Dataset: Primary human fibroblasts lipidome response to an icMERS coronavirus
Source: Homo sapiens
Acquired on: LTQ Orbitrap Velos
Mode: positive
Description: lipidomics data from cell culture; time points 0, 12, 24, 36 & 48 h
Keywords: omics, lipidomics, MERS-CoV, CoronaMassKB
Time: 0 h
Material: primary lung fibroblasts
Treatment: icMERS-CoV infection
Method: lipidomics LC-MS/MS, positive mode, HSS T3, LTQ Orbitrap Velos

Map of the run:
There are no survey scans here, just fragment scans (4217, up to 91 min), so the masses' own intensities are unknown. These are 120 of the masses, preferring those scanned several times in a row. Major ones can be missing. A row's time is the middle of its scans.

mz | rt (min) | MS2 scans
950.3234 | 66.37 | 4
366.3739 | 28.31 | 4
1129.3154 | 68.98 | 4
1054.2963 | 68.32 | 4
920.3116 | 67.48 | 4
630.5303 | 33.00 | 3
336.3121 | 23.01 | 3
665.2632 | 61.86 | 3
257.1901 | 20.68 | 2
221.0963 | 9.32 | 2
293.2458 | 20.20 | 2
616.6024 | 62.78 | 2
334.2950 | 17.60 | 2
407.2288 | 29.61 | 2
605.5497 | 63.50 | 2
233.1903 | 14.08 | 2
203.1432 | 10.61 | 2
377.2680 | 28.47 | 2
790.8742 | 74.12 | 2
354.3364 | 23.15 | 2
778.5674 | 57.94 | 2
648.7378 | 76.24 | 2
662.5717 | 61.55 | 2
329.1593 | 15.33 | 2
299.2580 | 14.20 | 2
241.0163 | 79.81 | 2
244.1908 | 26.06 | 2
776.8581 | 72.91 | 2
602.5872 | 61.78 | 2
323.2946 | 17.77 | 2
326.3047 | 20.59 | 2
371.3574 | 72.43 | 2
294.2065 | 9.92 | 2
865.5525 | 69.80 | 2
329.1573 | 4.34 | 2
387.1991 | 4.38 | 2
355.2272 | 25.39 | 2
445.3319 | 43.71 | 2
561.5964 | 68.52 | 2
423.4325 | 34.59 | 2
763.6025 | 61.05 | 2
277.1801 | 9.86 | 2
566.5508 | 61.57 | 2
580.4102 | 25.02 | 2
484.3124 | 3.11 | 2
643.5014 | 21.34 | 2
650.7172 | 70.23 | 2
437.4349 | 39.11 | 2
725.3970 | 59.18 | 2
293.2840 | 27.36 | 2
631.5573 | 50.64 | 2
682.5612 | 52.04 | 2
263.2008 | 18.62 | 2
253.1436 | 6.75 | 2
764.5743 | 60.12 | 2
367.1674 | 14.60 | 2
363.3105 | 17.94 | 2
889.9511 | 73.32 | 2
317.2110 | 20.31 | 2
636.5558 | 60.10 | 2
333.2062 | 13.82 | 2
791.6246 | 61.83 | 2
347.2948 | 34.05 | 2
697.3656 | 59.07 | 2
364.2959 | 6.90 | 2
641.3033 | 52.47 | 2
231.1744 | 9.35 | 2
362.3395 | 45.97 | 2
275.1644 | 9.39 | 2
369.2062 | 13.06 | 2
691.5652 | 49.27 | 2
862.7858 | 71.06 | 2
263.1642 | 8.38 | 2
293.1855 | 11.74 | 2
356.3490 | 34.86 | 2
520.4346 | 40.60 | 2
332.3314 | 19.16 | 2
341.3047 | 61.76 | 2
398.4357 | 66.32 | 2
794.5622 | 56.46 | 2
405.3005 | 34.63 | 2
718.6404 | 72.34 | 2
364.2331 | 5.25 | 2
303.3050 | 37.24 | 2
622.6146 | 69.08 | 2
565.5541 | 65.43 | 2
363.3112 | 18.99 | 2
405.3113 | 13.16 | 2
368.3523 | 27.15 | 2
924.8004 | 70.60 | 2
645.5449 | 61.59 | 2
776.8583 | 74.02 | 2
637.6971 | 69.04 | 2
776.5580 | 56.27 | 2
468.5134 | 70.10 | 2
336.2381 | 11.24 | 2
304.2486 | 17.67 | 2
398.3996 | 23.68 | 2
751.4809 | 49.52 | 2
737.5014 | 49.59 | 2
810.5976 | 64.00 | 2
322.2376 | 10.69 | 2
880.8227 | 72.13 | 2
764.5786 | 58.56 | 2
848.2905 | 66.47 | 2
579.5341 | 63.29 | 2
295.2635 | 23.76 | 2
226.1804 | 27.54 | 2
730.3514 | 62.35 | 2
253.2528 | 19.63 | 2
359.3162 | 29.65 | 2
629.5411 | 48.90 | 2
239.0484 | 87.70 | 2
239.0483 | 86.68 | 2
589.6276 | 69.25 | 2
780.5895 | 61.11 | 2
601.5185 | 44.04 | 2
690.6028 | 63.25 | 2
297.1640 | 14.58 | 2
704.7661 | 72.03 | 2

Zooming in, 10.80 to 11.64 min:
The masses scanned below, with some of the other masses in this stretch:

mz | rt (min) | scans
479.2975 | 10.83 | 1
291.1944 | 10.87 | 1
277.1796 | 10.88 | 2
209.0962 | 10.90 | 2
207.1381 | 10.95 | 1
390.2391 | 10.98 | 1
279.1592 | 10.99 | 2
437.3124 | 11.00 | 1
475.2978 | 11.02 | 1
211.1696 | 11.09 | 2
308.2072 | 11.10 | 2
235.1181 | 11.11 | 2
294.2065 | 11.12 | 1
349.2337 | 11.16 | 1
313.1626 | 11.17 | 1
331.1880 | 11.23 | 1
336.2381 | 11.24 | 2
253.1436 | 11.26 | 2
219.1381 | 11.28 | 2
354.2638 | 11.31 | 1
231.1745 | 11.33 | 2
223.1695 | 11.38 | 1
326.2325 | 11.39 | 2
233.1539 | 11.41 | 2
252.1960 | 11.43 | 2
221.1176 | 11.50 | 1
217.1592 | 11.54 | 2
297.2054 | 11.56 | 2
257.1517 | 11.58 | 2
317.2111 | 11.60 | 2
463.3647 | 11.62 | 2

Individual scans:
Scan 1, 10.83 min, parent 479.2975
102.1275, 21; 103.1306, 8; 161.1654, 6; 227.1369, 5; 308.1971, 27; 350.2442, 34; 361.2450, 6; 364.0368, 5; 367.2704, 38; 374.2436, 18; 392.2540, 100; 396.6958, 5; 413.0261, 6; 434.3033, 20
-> Fragments with one fitting formula: 161.1654 C8H21N2O+, 102.1275 C6H16N+.

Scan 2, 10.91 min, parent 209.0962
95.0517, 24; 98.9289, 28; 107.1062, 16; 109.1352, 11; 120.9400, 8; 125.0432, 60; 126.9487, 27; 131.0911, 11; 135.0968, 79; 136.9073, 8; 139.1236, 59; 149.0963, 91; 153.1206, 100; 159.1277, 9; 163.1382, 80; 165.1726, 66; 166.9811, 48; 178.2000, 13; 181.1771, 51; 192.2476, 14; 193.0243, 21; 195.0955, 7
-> Composition C15H13O+; not identified further. This scan alone may not settle the call. Much of the strong signal is not assigned to this ion.

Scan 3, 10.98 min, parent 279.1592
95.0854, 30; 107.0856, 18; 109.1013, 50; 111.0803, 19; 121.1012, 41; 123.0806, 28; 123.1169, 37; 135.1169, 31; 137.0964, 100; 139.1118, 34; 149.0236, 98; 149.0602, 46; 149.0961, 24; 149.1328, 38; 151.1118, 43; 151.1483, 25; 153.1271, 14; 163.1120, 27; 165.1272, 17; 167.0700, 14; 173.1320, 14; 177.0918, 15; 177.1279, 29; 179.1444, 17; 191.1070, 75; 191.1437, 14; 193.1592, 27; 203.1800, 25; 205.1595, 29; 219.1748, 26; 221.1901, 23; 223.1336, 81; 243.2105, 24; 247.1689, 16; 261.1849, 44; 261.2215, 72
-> Likely formula C16H22O4 ([M+H]+, ion C16H23O4+). (p = 0.97). Likely class: Benzene and substituted derivatives.
Chance of each structure for C16H22O4 [M+H]+: Dibutyl phthalate, CCCCOC(=O)c1ccccc1C(=O)OCCCC, p=0.19; Diisobutyl phthalate, CC(C)COC(=O)c1ccccc1C(=O)OCC(C)C, p=0.12; other, p=0.69
Peaks: 223.1336 = C13H19O3+ (C3H4O lost); 205.1595 = C14H21O+ (C2H2O3 lost); 193.1592 = C13H21O+ (C3H2O3 lost); 191.1437 = C13H19O+ (C3H4O3 lost); 191.1070 = C12H15O2+ (C4H8O2 lost); 177.1279 = C12H17O+; 177.0918 = C11H13O2+; 173.1320 = C13H17+; 167.0700 = C9H11O3+; 165.1272 = C11H17O+; 163.1120 = C11H15O+; 153.1271 = C10H17O+; 151.1483 = C11H19+; 151.1118 = C10H15O+; 149.1328 = C11H17+; 149.0961 = C10H13O+; 149.0602 = C9H9O2+; 149.0236 = C8H5O3+; 139.1118 = C9H15O+; 137.0964 = C9H13O+; 135.1169 = C10H15+; 123.1169 = C9H15+; 123.0806 = C8H11O+; 121.1012 = C9H13+; 111.0803 = C7H11O+; 109.1013 = C8H13+; 107.0856 = C8H11+; 95.0854 = C7H11+

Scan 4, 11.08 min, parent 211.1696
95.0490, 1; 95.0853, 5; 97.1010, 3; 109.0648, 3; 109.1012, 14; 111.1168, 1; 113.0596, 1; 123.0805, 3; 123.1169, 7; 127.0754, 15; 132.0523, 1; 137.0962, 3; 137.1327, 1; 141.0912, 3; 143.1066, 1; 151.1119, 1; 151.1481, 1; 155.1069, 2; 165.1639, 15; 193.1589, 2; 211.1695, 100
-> Likely formula C13H22O2 ([M+H]+, ion C13H23O2+). (p = 0.99).
Chance of each structure for C13H22O2 [M+H]+: 2-heptyl-3,4-dimethyl-2H-furan-5-one, CCCCCCCC1OC(=O)C(C)=C1C, p=0.17; 5-methyl-3-(5-methylheptyl)furan-2(5H)-one, CCC(C)CCCCC1=CC(C)OC1=O, p=0.04; 3-nonylideneoxolan-2-one, CCCCCCCCC=C1CCOC1=O, p=0.03; other, p=0.76
Peaks: 211.1695 = C13H23O2+ (precursor); 193.1589 = C13H21O+ (H2O lost); 165.1639 = C12H21+ (CH2O2 lost); 155.1069 = C9H15O2+ (C4H8 lost); 151.1481 = C11H19+ (C2H4O2 lost); 151.1119 = C10H15O+ (C3H8O lost); 141.0912 = C8H13O2+ (C5H10 lost); 137.1327 = C10H17+ (C3H6O2 lost); 137.0962 = C9H13O+ (C4H10O lost); 127.0754 = C7H11O2+ (C6H12 lost); 123.1169 = C9H15+ (C4H8O2 lost); 123.0805 = C8H11O+ (C5H12O lost); 113.0596 = C6H9O2+ (C7H14 lost); 111.1168 = C8H15+; 109.1012 = C8H13+; 109.0648 = C7H9O+; 97.1010 = C7H13+; 95.0853 = C7H11+; 95.0490 = C6H7O+

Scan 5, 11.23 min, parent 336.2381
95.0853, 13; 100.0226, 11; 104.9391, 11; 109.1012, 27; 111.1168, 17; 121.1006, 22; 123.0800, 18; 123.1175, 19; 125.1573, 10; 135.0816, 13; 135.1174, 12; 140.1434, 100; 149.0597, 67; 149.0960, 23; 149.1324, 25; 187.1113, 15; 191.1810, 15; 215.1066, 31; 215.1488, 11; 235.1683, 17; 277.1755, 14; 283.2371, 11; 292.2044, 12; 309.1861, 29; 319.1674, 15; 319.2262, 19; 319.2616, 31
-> Fragments with one fitting formula: 140.1434 C9H18N+, 135.1174 C10H15+, 123.1175 C9H15+, 121.1006 C9H13+, 111.1168 C8H15+, 109.1012 C8H13+, 95.0853 C7H11+.

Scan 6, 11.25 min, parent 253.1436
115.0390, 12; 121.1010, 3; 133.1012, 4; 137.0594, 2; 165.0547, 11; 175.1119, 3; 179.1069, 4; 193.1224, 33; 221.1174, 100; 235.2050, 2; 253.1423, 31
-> Likely formula C14H20O4 ([M+H]+, ion C14H21O4+). (p = 0.95).
Chance of each structure for C14H20O4 [M+H]+: COC(=O)CCC(=O)C1=C(C)C(=O)CCC1(C)C (in silico), p=0.09; COC(=O)C1(C)CC2C(=O)CC1(C)C(=O)C2(C)C, p=0.07; other, p=0.84
Peaks: 253.1423 = C14H21O4+ (precursor); 221.1174 = C13H17O3+ (CH4O lost); 193.1224 = C12H17O2+ (C2H4O2 lost); 179.1069 = C11H15O2+ (C3H6O2 lost); 165.0547 = C9H9O3+ (C5H12O lost); 133.1012 = C10H13+; 115.0390 = C5H7O3+

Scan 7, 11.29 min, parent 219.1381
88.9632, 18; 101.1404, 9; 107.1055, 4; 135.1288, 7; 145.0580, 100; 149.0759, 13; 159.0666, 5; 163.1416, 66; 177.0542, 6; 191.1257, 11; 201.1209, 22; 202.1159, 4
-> Composition C14H19O2+; not identified further. This scan alone may not settle the call. Much of the strong signal is not assigned to this ion.

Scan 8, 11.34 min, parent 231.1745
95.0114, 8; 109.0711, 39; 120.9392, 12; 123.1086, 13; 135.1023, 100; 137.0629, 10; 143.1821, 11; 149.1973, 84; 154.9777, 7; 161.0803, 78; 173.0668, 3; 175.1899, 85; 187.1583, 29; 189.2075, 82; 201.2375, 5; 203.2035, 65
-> Composition C16H23O+; not identified further. This scan alone may not settle the call. Much of the strong signal is not assigned to this ion.

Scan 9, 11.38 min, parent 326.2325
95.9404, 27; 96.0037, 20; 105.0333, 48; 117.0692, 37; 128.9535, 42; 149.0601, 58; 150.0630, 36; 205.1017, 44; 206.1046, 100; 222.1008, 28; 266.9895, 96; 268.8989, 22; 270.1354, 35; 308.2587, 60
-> Ion formula probably C18H32NO4+.

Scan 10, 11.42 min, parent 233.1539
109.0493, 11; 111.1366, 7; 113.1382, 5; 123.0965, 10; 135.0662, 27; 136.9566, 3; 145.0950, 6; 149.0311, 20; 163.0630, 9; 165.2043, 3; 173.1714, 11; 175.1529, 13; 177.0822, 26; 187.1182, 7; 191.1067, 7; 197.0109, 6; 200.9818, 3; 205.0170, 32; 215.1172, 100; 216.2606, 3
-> Composition C15H21O2+; not identified further. This scan alone may not settle the call. Much of the strong signal is not assigned to this ion.

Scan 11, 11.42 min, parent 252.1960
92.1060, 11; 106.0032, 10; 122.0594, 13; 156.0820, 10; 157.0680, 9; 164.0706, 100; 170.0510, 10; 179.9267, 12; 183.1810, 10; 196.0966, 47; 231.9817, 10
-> Ion formula probably C15H26NO2+. This scan alone may not settle the call.

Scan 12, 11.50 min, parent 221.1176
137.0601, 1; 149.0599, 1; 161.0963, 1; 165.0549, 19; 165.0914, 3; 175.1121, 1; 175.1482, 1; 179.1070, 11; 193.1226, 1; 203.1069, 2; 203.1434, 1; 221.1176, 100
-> Composition C13H17O3+; not identified further. (p = 1.00).
Peaks: 221.1176 = C13H17O3+ (precursor); 203.1069 = C13H15O2+ (H2O lost); 193.1226 = C12H17O2+ (CO lost); 179.1070 = C11H15O2+ (C2H2O lost); 175.1121 = C12H15O+ (CH2O2 lost); 165.0914 = C10H13O2+ (C3H4O lost); 165.0549 = C9H9O3+ (C4H8 lost); 149.0599 = C9H9O2+ (C4H8O lost)

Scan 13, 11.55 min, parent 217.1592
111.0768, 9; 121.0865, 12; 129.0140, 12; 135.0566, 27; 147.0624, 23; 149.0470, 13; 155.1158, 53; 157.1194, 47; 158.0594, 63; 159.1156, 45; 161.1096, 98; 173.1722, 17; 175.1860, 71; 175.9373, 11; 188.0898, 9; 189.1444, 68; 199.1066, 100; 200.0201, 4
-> Composition C15H21O+; not identified further. This scan alone may not settle the call. Much of the strong signal is not assigned to this ion.

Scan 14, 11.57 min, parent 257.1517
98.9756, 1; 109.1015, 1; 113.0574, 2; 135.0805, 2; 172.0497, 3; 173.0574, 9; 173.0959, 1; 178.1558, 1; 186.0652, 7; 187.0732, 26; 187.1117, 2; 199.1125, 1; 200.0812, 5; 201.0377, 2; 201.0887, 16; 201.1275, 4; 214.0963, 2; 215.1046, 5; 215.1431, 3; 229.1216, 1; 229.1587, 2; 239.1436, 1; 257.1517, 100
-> Likely formula C15H22O2 ([M+Na]+, ion C15H22NaO2+). Another ion of the same compound would help confirm this. (p = 0.78).
Peaks: 257.1517 = C15H22NaO2+ (precursor); 215.1431 = C15H19O+; 215.1046 = C12H16NaO2+ (C3H6 lost); 201.1275 = C14H17O+; 201.0887 = C11H14NaO2+ (C4H8 lost); 200.0812 = C11H13NaO2+•; 187.1117 = C13H15O+; 187.0732 = C10H12NaO2+ (C5H10 lost); 186.0652 = C10H11NaO2+•; 173.0574 = C9H10NaO2+ (C6H12 lost); 172.0497 = C9H9NaO2+•; 135.0805 = C9H11O+; 113.0574 = C4H10NaO2+

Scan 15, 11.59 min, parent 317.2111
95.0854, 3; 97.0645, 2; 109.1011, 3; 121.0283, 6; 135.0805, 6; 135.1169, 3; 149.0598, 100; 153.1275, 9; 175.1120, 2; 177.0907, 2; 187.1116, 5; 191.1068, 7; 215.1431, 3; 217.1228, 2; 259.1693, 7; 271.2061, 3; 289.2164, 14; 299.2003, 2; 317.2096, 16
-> Composition C20H29O3+; not identified further. (p = 0.99).
Peaks: 317.2096 = C20H29O3+ (precursor); 289.2164 = C19H29O2+ (CO lost); 259.1693 = C17H23O2+ (C3H6O lost); 191.1068 = C12H15O2+; 187.1116 = C13H15O+; 153.1275 = C10H17O+; 149.0598 = C9H9O2+; 135.0805 = C9H11O+; 121.0283 = C7H5O2+

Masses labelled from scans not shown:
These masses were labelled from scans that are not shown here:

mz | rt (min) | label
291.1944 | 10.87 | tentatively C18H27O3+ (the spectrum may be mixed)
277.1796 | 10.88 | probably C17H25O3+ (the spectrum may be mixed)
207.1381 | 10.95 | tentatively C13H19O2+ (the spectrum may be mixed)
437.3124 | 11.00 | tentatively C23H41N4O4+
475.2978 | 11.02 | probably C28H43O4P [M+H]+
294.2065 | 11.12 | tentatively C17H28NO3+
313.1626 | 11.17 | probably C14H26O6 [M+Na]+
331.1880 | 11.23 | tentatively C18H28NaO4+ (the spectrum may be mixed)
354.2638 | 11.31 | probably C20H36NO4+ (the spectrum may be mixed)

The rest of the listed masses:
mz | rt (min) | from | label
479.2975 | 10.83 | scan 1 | no label
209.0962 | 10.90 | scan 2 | probably C15H13O+ (the spectrum may be mixed)
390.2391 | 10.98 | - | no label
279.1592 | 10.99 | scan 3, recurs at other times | probably C16H22O4 [M+H]+ (perhaps background, or a peak's tail)
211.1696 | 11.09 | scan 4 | probably C13H22O2 [M+H]+
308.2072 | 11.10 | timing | probably [M+NH4]+ of the molecule that gives 313.1626 (C14H26O6)
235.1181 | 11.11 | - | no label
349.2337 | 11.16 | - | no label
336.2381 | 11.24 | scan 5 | no label
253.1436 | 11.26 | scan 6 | probably C14H20O4 [M+H]+
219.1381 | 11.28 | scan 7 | probably C14H19O2+ (the spectrum may be mixed)
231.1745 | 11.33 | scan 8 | probably C16H23O+ (the spectrum may be mixed)
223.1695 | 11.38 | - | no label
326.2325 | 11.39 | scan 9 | tentatively C18H32NO4+
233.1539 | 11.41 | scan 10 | probably C15H21O2+ (the spectrum may be mixed)
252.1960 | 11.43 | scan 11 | tentatively C15H26NO2+
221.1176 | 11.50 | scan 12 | C13H17O3+
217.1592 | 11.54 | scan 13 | probably C15H21O+ (the spectrum may be mixed)
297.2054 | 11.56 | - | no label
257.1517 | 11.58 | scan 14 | probably C15H22O2 [M+Na]+
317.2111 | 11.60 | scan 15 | C20H29O3+
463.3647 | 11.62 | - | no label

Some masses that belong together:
- At 11.17 min, 2 masses probably come from one molecule, C14H26O6: 313.1626 [M+Na]+ and 308.2072 [M+NH4]+.